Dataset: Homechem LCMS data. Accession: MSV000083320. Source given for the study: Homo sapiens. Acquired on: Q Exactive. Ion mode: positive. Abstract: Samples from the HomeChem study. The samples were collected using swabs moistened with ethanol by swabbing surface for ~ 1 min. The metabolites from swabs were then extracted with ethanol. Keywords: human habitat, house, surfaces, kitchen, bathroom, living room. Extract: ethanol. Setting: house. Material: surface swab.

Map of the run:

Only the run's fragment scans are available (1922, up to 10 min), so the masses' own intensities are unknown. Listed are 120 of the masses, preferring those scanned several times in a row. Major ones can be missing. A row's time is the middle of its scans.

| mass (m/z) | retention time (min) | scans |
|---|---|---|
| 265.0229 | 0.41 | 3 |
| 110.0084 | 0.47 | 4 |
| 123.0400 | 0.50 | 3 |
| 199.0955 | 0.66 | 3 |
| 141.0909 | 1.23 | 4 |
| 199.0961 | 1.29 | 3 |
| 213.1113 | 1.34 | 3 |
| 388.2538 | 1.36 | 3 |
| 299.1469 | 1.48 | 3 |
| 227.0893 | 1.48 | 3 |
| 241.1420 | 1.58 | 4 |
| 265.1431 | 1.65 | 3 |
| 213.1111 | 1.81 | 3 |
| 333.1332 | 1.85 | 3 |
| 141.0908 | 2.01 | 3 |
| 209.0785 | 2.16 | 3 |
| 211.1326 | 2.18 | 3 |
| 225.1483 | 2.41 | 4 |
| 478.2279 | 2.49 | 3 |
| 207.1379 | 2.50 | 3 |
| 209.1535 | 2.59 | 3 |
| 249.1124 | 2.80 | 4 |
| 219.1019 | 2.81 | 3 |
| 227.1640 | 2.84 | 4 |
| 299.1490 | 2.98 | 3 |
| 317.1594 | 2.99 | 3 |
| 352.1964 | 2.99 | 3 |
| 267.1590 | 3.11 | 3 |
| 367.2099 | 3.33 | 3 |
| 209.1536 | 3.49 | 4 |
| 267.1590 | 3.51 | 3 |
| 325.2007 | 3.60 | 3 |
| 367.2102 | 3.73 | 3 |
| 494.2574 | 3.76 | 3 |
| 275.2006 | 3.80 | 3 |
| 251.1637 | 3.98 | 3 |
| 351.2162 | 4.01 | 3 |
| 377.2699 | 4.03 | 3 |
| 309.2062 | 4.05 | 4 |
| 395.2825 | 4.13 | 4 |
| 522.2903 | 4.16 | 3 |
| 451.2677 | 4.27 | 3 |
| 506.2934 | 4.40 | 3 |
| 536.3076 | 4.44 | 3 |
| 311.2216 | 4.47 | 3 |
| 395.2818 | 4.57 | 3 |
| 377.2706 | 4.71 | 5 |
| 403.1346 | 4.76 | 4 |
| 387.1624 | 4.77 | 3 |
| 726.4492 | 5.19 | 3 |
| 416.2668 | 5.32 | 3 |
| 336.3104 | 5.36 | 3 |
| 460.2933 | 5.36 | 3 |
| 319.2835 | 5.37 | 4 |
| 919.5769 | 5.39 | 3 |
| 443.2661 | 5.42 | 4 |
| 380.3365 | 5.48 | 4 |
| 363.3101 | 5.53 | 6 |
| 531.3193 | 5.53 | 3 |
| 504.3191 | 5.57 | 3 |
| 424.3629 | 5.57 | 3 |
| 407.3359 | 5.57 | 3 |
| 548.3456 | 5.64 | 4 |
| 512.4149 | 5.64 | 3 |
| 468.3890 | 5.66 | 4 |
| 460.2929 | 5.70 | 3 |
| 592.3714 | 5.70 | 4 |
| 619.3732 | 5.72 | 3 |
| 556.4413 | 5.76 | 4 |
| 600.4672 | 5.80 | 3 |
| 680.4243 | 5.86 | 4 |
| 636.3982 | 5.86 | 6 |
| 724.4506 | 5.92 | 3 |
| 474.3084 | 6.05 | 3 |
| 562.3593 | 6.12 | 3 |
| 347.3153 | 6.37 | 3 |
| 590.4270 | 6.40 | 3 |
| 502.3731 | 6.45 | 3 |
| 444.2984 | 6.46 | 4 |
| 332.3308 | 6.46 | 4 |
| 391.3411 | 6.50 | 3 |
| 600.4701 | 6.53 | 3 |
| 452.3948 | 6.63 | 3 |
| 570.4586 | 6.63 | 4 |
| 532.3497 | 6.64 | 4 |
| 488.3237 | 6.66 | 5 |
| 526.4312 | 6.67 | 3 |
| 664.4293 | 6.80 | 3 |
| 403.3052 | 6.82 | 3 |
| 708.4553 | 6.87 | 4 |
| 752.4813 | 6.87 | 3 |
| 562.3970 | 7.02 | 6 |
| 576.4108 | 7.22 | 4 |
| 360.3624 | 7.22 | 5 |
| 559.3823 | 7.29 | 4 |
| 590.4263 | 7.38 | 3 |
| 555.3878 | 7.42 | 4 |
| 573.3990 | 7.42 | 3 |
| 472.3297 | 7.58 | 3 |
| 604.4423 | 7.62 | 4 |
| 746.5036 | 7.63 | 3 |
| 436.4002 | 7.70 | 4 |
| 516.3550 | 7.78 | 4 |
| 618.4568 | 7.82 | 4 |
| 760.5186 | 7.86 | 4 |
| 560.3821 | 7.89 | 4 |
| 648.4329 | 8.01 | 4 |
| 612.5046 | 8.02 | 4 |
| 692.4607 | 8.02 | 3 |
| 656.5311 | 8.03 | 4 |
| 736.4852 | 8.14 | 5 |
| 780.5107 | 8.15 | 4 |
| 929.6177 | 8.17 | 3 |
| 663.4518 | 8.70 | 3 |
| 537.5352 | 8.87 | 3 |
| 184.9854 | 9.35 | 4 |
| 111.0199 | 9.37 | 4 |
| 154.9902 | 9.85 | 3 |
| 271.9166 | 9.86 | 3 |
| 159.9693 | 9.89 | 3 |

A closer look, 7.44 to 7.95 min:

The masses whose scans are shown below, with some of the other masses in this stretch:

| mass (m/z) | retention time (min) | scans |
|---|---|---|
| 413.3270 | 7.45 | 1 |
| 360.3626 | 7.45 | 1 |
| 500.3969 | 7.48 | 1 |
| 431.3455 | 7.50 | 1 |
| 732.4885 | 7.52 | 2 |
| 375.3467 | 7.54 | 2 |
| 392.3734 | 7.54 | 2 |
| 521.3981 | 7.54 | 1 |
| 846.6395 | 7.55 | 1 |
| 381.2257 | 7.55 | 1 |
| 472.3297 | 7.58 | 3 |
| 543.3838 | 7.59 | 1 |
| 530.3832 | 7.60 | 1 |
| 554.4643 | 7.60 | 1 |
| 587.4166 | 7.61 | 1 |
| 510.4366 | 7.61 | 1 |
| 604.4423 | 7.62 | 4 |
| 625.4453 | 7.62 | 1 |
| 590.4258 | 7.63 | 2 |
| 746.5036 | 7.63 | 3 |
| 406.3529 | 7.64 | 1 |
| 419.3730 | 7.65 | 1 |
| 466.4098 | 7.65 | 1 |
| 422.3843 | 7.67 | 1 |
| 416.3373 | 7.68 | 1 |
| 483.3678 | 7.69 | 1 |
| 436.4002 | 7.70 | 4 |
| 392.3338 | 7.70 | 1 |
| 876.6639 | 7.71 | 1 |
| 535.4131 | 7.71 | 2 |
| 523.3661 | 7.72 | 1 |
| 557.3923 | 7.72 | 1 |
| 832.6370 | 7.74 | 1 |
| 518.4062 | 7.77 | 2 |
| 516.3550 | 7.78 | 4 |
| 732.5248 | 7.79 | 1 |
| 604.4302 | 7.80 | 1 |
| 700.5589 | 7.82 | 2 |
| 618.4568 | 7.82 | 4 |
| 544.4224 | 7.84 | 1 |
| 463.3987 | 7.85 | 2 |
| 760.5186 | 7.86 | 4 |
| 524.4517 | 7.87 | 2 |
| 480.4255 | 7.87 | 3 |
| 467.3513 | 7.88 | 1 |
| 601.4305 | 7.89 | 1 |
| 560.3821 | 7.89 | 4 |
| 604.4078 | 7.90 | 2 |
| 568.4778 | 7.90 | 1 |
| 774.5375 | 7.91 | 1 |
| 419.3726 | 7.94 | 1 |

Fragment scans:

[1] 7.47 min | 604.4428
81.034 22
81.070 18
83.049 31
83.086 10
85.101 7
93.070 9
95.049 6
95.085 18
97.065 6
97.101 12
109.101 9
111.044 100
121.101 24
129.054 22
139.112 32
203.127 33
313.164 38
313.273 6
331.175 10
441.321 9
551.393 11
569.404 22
Ion C32H62NO9+, likely [M+NH4]+ of C32H58O9; structure open.
Assigned peaks:
  81.034: C5H5O+
  81.070: C6H9+
  83.049: C5H7O+
  83.086: C6H11+
  85.101: C6H13+
  93.070: C7H9+
  95.049: C6H7O+
  95.085: C7H11+
  97.065: C6H9O+
  97.101: C7H13+
  109.101: C8H13+
  111.044: C6H7O2+
  121.101: C9H13+
  129.054: C6H9O3+
  139.112: C9H15O+
  203.127: C10H19O4+
  313.164: C16H25O6+
  313.273: C19H37O3+
  331.175: C16H27O7+
  441.321: C25H45O6+
  551.393: C32H55O7+ (loss of 2 H2O + NH3)
  569.404: C32H57O8+ (loss of H2O + NH3)

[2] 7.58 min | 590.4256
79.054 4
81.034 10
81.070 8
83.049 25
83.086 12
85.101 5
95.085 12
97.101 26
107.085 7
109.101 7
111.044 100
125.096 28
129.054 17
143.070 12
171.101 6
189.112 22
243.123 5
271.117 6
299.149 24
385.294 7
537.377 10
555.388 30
Ion C31H60NO9+, likely [M+NH4]+ of C31H56O9; structure open.
Assigned peaks:
  79.054: C6H7+
  81.034: C5H5O+
  81.070: C6H9+
  83.049: C5H7O+
  83.086: C6H11+
  85.101: C6H13+
  95.085: C7H11+
  97.101: C7H13+
  107.085: C8H11+
  109.101: C8H13+
  111.044: C6H7O2+
  125.096: C8H13O+
  129.054: C6H9O3+
  143.070: C7H11O3+
  171.101: C9H15O3+
  189.112: C9H17O4+
  243.123: C12H19O5+
  271.117: C13H19O6+
  299.149: C15H23O6+
  385.294: C22H41O5+
  537.377: C31H53O7+ (loss of 2 H2O + NH3)
  555.388: C31H55O8+ (loss of H2O + NH3)

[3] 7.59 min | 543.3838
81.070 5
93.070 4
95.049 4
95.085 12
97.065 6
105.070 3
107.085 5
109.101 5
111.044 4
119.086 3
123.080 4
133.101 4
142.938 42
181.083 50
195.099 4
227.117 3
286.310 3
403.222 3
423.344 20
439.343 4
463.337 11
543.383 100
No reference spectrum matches. Formula: undetermined. Small ions: 133.101 C10H13+, 123.080 C8H11O+, 119.086 C9H11+, 111.044 C6H7O2+, 109.101 C8H13+, 107.085 C8H11+, 105.070 C8H9+, 97.065 C6H9O+, 95.085 C7H11+, 95.049 C6H7O+, 93.070 C7H9+, 81.070 C6H9+.

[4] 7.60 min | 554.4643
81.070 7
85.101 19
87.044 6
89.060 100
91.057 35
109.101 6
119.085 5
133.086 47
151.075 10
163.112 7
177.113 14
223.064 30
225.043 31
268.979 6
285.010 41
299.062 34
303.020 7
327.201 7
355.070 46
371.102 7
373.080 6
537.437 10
Tentatively CCCCCCCCCCCCCCCOCCOCCOCCOCCOCCOCCOCCO or a related isomer (C29H60O8, [M+NH4]+).

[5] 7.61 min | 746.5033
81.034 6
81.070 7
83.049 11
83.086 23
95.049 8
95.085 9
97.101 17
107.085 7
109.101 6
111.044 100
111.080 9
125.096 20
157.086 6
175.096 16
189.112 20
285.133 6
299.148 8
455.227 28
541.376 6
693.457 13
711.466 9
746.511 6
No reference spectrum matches. Tentative formulas, best first: C39H72NO12+, score 0.53. Under C39H72NO12+: assigned ions: 711.466 C39H67O11+, 693.457 C39H65O10+, 299.148 C15H23O6+, 285.133 C14H21O6+, 189.112 C9H17O4+, 175.096 C8H15O4+, 157.086 C8H13O3+, 125.096 C8H13O+, 111.080 C7H11O+, 111.044 C6H7O2+, 109.101 C8H13+, 107.085 C8H11+, 97.101 C7H13+, 95.085 C7H11+, 95.049 C6H7O+, 83.086 C6H11+, 83.049 C5H7O+, 81.070 C6H9+, 81.034 C5H5O+.

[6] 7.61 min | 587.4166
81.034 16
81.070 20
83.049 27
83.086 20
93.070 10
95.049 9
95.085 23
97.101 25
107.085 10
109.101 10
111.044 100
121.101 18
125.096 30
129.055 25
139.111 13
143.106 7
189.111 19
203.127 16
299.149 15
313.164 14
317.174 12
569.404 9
Elutes with scan 1, and the two masses fit one molecule, C32H58O9, as [M+NH4]+ there and [M+H]+ here. The ion is then C32H59O9+.
Assigned peaks:
  81.034: C5H5O+
  81.070: C6H9+
  83.049: C5H7O+
  83.086: C6H11+
  93.070: C7H9+
  95.049: C6H7O+
  95.085: C7H11+
  97.101: C7H13+
  107.085: C8H11+
  109.101: C8H13+
  111.044: C6H7O2+
  121.101: C9H13+
  125.096: C8H13O+
  129.055: C6H9O3+
  139.111: C9H15O+
  143.106: C8H15O2+
  189.111: C9H17O4+
  203.127: C10H19O4+
  299.149: C15H23O6+
  313.164: C16H25O6+
  317.174: C19H25O4+
  569.404: C32H57O8+ (loss of H2O)

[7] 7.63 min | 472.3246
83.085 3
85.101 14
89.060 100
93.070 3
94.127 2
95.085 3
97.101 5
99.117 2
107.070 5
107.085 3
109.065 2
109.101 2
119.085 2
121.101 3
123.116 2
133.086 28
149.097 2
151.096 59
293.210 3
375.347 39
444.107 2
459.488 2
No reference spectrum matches. Tentative formulas, best first: C23H47NNaO7+, score 0.14. Small ions: 133.086 C6H13O3+, 97.101 C7H13+, 89.060 C4H9O2+, 85.101 C6H13+.

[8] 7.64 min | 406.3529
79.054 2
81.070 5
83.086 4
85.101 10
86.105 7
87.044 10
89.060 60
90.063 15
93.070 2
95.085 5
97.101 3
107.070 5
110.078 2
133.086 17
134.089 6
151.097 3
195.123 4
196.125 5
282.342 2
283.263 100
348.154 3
The ion is C22H48NO5+. This scan alone may not settle the call. Much of the strong signal is not assigned to this ion.

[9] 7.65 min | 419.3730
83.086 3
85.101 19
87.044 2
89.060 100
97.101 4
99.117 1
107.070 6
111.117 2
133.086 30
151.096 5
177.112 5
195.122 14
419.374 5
The ion is C24H51O5+.
Assigned peaks:
  85.101: C6H13+
  107.070: C4H11O3+
  151.096: C6H15O4+
  195.122: C8H19O5+
  419.374: precursor

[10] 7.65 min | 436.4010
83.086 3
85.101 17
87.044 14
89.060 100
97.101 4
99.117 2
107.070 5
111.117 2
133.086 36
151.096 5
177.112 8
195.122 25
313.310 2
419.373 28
Likely 2-[2-[2-(2-hexadecoxyethoxy)ethoxy]ethoxy]ethanol, CCCCCCCCCCCCCCCCOCCOCCOCCOCCO or a close isomer (C24H50O5, [M+NH4]+).
Assigned peaks:
  85.101: C6H13+
  87.044: C4H7O2+
  97.101: C7H13+
  107.070: C4H11O3+
  151.096: C6H15O4+
  195.122: C8H19O5+
  419.373: C24H51O5+ (loss of NH3)

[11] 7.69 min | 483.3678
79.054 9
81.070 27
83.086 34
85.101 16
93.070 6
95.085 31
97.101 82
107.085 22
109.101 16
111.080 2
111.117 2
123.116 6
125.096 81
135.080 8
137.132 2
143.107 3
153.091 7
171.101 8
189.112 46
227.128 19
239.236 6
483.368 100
Best formula C28H50O6 as [M+H]+; not identified further.
Assigned peaks:
  79.054: C6H7+
  81.070: C6H9+
  83.086: C6H11+
  85.101: C6H13+
  93.070: C7H9+
  95.085: C7H11+
  97.101: C7H13+
  107.085: C8H11+
  109.101: C8H13+
  123.116: C9H15+
  125.096: C8H13O+
  135.080: C9H11O+
  143.107: C8H15O2+
  153.091: C9H13O2+
  171.101: C9H15O3+
  189.112: C9H17O4+
  227.128: C12H19O4+
  239.236: C16H31O+
  483.368: precursor

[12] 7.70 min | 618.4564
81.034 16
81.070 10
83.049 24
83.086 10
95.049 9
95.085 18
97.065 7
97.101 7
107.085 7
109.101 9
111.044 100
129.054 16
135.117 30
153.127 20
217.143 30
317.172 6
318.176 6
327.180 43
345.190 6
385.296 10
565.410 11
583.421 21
Ion C33H64NO9+, likely [M+NH4]+ of C33H60O9; structure open.
Assigned peaks:
  81.034: C5H5O+
  81.070: C6H9+
  83.049: C5H7O+
  83.086: C6H11+
  95.049: C6H7O+
  95.085: C7H11+
  97.065: C6H9O+
  97.101: C7H13+
  107.085: C8H11+
  109.101: C8H13+
  111.044: C6H7O2+
  129.054: C6H9O3+
  135.117: C10H15+
  153.127: C10H17O+
  217.143: C11H21O4+
  327.180: C17H27O6+
  345.190: C17H29O7+
  385.296: C22H41O5+
  565.410: C33H57O7+ (loss of 2 H2O + NH3)
  583.421: C33H59O8+ (loss of H2O + NH3)

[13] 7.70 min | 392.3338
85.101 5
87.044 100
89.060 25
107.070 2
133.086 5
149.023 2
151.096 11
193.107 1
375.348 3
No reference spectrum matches. Formula: undetermined. Small ions: 133.086 C6H13O3+, 89.060 C4H9O2+, 87.044 C4H7O2+, 85.101 C6H13+.

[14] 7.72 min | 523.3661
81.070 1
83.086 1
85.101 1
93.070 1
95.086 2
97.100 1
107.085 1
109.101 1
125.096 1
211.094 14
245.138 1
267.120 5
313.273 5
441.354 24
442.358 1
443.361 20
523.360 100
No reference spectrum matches. Formula: undetermined. Small ions: 95.086 C7H11+, 81.070 C6H9+.

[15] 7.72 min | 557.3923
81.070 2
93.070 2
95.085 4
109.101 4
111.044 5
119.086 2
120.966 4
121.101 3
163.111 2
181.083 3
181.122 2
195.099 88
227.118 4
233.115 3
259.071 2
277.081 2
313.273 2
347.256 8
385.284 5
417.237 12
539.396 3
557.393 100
Tentative composition C31H54N2NaO5+.
Assigned peaks:
  95.085: C7H11+
  109.101: C8H13+
  111.044: C6H7O2+
  195.099: C9H16NaO3+
  227.118: C14H15N2O+
  347.256: C20H36NaO3+
  385.284: C24H37N2O2+
  417.237: C21H34N2NaO5+
  557.393: precursor

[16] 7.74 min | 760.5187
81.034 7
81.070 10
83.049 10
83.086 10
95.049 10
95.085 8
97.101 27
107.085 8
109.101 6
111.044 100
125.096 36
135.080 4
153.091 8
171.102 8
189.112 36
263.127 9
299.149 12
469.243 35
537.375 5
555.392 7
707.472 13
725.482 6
Ion C40H74NO12+, likely [M+NH4]+ of C40H70O12; structure open.
Assigned peaks:
  81.034: C5H5O+
  81.070: C6H9+
  83.049: C5H7O+
  83.086: C6H11+
  95.049: C6H7O+
  95.085: C7H11+
  97.101: C7H13+
  107.085: C8H11+
  109.101: C8H13+
  111.044: C6H7O2+
  125.096: C8H13O+
  135.080: C9H11O+
  153.091: C9H13O2+
  171.102: C9H15O3+
  189.112: C9H17O4+
  263.127: C15H19O4+
  299.149: C15H23O6+
  707.472: C40H67O10+ (loss of 2 H2O + NH3)
  725.482: C40H69O11+ (loss of H2O + NH3)

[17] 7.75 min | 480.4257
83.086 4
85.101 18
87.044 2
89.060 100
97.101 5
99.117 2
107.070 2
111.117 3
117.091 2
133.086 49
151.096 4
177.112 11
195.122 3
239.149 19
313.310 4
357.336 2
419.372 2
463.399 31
Tentatively 2-[2-[2-[2-(2-hexadecoxyethoxy)ethoxy]ethoxy]ethoxy]ethanol, CCCCCCCCCCCCCCCCOCCOCCOCCOCCOCCO or a related isomer (C26H54O6, [M+NH4]+).
Assigned peaks:
  85.101: C6H13+
  97.101: C7H13+
  151.096: C6H15O4+
  239.149: C10H23O6+
  463.399: C26H55O6+ (loss of NH3)

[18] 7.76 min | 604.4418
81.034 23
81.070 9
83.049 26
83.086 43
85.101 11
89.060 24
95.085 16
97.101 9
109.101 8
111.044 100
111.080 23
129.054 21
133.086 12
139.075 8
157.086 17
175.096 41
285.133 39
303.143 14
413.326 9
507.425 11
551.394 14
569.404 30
Ion C32H62NO9+, likely [M+NH4]+ of C32H58O9; structure open.
Assigned peaks:
  81.034: C5H5O+
  81.070: C6H9+
  83.049: C5H7O+
  83.086: C6H11+
  85.101: C6H13+
  95.085: C7H11+
  97.101: C7H13+
  109.101: C8H13+
  111.044: C6H7O2+
  111.080: C7H11O+
  129.054: C6H9O3+
  139.075: C8H11O2+
  157.086: C8H13O3+
  175.096: C8H15O4+
  285.133: C14H21O6+
  303.143: C14H23O7+
  413.326: C24H45O5+
  507.425: C28H59O7+ (loss of C4H3NO2)
  551.394: C32H55O7+ (loss of 2 H2O + NH3)
  569.404: C32H57O8+ (loss of H2O + NH3)

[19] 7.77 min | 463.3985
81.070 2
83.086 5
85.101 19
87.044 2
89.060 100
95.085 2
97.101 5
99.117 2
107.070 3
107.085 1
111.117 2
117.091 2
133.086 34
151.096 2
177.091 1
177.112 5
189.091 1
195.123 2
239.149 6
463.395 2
Appears at about the same time as scan 17, and the two masses fit one molecule, C26H54O6, as [M+NH4]+ there and [M+H]+ here. So this ion is probably C26H55O6+.
Assigned peaks:
  83.086: C6H11+
  85.101: C6H13+
  97.101: C7H13+
  239.149: C10H23O6+
  463.395: precursor

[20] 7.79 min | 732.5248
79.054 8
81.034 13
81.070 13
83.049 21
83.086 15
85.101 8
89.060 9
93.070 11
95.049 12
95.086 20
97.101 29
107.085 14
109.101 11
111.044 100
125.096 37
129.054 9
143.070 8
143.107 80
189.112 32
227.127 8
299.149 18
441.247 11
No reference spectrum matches. Tentative formulas, best first: C39H74NO11+, score 0.78. Under C39H74NO11+: fragments: 299.149 C15H23O6+, 227.127 C12H19O4+, 189.112 C9H17O4+, 143.107 C8H15O2+, 143.070 C7H11O3+, 129.054 C6H9O3+, 125.096 C8H13O+, 111.044 C6H7O2+, 109.101 C8H13+, 107.085 C8H11+, 97.101 C7H13+, 95.086 C7H11+, 95.049 C6H7O+, 93.070 C7H9+, 85.101 C6H13+, 83.086 C6H11+, 83.049 C5H7O+, 81.070 C6H9+, 81.034 C5H5O+, 79.054 C6H7+.

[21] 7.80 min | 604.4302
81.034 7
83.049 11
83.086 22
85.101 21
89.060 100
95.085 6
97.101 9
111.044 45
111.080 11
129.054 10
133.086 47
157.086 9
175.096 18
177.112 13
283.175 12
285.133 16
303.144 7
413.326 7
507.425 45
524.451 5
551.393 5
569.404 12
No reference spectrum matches. Tentative formulas, best first: C30H64NNaO7P+, score 0.10. Small ions: 157.086 C8H13O3+, 133.086 C6H13O3+, 129.054 C6H9O3+, 111.080 C7H11O+, 111.044 C6H7O2+, 97.101 C7H13+, 95.085 C7H11+, 89.060 C4H9O2+, 85.101 C6H13+, 83.086 C6H11+, 83.049 C5H7O+, 81.034 C5H5O+.

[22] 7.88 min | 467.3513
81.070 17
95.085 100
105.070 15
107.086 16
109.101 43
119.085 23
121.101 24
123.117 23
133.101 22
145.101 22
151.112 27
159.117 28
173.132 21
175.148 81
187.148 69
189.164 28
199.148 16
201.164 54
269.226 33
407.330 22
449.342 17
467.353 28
The ion is C31H47O3+.
Assigned peaks:
  81.070: C6H9+
  95.085: C7H11+
  105.070: C8H9+
  107.086: C8H11+
  109.101: C8H13+
  119.085: C9H11+
  121.101: C9H13+
  123.117: C9H15+
  133.101: C10H13+
  145.101: C11H13+
  151.112: C10H15O+
  159.117: C12H15+
  173.132: C13H17+
  175.148: C13H19+
  187.148: C14H19+
  189.164: C14H21+
  199.148: C15H19+
  201.164: C15H21+
  269.226: C20H29+
  407.330: C29H43O+ (loss of C2H4O2)
  449.342: C31H45O2+ (loss of H2O)
  467.353: precursor

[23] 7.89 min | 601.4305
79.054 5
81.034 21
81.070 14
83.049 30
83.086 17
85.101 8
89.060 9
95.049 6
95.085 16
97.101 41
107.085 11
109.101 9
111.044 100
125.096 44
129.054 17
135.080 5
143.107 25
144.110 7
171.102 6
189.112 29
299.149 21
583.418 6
Appears at about the same time as scan 12, and together they fit one molecule, C33H60O9, as [M+NH4]+ there and [M+H]+ here. The ion is then C33H61O9+.
Assigned peaks:
  79.054: C6H7+
  81.034: C5H5O+
  81.070: C6H9+
  83.049: C5H7O+
  83.086: C6H11+
  85.101: C6H13+
  95.049: C6H7O+
  95.085: C7H11+
  97.101: C7H13+
  107.085: C8H11+
  109.101: C8H13+
  111.044: C6H7O2+
  125.096: C8H13O+
  129.054: C6H9O3+
  135.080: C9H11O+
  143.107: C8H15O2+
  171.102: C9H15O3+
  189.112: C9H17O4+
  299.149: C15H23O6+
  583.418: C33H59O8+ (loss of H2O)

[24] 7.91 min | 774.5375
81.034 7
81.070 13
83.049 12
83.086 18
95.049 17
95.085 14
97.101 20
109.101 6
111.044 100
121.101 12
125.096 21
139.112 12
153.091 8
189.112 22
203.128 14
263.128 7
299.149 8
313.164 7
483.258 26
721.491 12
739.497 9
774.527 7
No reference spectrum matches. Formula: undetermined. Small ions: 139.112 C9H15O+, 125.096 C8H13O+, 121.101 C9H13+, 111.044 C6H7O2+, 109.101 C8H13+, 97.101 C7H13+, 95.085 C7H11+, 95.049 C6H7O+, 83.086 C6H11+, 83.049 C5H7O+, 81.070 C6H9+, 81.034 C5H5O+.

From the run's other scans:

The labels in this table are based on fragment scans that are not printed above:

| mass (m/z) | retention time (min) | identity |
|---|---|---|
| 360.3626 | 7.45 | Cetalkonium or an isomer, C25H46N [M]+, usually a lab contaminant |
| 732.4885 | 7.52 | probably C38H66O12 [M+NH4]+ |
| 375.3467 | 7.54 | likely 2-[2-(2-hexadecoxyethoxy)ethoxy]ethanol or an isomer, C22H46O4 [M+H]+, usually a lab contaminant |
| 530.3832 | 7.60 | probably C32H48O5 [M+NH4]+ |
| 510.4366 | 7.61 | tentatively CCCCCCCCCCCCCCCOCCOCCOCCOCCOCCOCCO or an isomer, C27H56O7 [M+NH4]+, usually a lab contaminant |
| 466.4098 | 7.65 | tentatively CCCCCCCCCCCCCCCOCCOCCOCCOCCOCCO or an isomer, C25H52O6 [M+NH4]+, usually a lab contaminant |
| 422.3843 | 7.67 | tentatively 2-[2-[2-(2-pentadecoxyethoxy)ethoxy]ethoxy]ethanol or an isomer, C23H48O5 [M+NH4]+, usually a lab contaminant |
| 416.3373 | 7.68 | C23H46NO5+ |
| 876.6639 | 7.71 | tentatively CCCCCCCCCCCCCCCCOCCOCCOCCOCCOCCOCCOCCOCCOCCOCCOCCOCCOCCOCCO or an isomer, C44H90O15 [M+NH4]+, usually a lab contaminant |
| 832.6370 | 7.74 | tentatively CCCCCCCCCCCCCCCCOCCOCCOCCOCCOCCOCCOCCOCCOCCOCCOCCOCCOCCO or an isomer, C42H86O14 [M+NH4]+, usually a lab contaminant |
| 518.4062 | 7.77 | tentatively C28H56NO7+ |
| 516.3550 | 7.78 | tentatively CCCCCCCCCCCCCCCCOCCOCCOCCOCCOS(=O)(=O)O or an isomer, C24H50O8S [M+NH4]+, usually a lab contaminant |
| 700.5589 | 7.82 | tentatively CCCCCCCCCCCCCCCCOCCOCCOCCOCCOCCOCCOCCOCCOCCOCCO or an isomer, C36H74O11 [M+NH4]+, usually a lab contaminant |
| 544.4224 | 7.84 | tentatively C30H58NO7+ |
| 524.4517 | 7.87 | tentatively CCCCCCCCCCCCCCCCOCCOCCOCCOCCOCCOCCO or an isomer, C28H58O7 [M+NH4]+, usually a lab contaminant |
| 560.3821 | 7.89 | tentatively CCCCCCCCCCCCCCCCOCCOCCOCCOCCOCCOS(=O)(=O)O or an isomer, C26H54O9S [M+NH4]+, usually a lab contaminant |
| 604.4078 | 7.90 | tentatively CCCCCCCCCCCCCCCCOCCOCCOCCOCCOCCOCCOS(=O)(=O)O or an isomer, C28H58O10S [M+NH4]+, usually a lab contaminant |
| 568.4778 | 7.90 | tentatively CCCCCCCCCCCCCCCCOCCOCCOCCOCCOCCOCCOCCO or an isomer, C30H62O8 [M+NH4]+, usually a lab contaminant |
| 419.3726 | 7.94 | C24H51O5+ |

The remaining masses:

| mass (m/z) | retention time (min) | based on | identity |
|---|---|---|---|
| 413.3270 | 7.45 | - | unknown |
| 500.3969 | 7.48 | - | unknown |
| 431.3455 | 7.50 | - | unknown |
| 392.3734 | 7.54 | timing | probably [M+NH4]+ of the molecule that gives 375.3467 (likely 2-[2-(2-hexadecoxyethoxy)ethoxy]ethanol or an isomer), usually a lab contaminant |
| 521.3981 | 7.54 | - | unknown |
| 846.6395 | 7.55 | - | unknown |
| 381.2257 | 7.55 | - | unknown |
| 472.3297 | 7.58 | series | probably an ethoxylated polymer, one of a series 44.026 Da apart in neutral mass |
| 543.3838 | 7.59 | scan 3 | unknown |
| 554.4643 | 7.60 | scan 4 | tentatively CCCCCCCCCCCCCCCOCCOCCOCCOCCOCCOCCOCCO or an isomer, C29H60O8 [M+NH4]+, usually a lab contaminant |
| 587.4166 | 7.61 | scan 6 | probably C32H58O9 [M+H]+ |
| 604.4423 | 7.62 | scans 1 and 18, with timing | probably [M+NH4]+ of the molecule that gives 587.4166 (C32H58O9) |
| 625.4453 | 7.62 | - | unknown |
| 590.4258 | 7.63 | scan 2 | probably C31H56O9 [M+NH4]+ |
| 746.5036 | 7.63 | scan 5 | unknown |
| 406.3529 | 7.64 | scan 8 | probably C22H48NO5+ (the spectrum may be mixed) |
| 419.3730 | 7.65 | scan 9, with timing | probably [M+H]+ of the molecule that gives 436.4002 (C24H50O5), usually a lab contaminant |
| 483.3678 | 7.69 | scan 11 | probably C28H50O6 [M+H]+ |
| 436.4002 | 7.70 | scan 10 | likely 2-[2-[2-(2-hexadecoxyethoxy)ethoxy]ethoxy]ethanol or an isomer, C24H50O5 [M+NH4]+, usually a lab contaminant |
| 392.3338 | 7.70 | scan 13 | unknown |
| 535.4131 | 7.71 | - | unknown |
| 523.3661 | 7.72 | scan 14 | unknown |
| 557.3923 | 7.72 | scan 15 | tentatively C31H54N2NaO5+ |
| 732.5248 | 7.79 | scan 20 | unknown |
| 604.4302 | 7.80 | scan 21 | unknown |
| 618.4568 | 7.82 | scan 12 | probably C33H60O9 [M+NH4]+ |
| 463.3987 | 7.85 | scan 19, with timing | probably [M+H]+ of the molecule that gives 480.4255 (C26H54O6), usually a lab contaminant |
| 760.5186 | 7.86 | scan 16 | probably C40H70O12 [M+NH4]+ |
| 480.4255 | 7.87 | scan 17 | tentatively 2-[2-[2-[2-(2-hexadecoxyethoxy)ethoxy]ethoxy]ethoxy]ethanol or an isomer, C26H54O6 [M+NH4]+, usually a lab contaminant |
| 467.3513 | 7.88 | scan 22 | C31H47O3+ |
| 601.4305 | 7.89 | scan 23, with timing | probably [M+H]+ of the molecule that gives 618.4568 (C33H60O9) |
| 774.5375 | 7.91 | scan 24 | unknown |

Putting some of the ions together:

- At 7.54 min, 2 masses probably come from one molecule, likely 2-[2-(2-hexadecoxyethoxy)ethoxy]ethanol or an isomer (C22H46O4), usually a lab contaminant: 375.3467 [M+H]+ and 392.3734 [M+NH4]+.
- At 7.61 min, 2 masses probably come from one molecule, C32H58O9: 587.4166 [M+H]+ and 604.4423 [M+NH4]+.
- At 7.70 min, 2 masses probably come from one molecule, likely 2-[2-[2-(2-hexadecoxyethoxy)ethoxy]ethoxy]ethanol or an isomer (C24H50O5), usually a lab contaminant: 436.4002 [M+NH4]+ and 419.3730 [M+H]+.
- At 7.82 min, 2 masses probably come from one molecule, C33H60O9: 618.4568 [M+NH4]+ and 601.4305 [M+H]+.
- At 7.87 min, 2 masses probably come from one molecule, tentatively 2-[2-[2-[2-(2-hexadecoxyethoxy)ethoxy]ethoxy]ethoxy]ethanol or an isomer (C26H54O6), usually a lab contaminant: 480.4255 [M+NH4]+ and 463.3987 [M+H]+.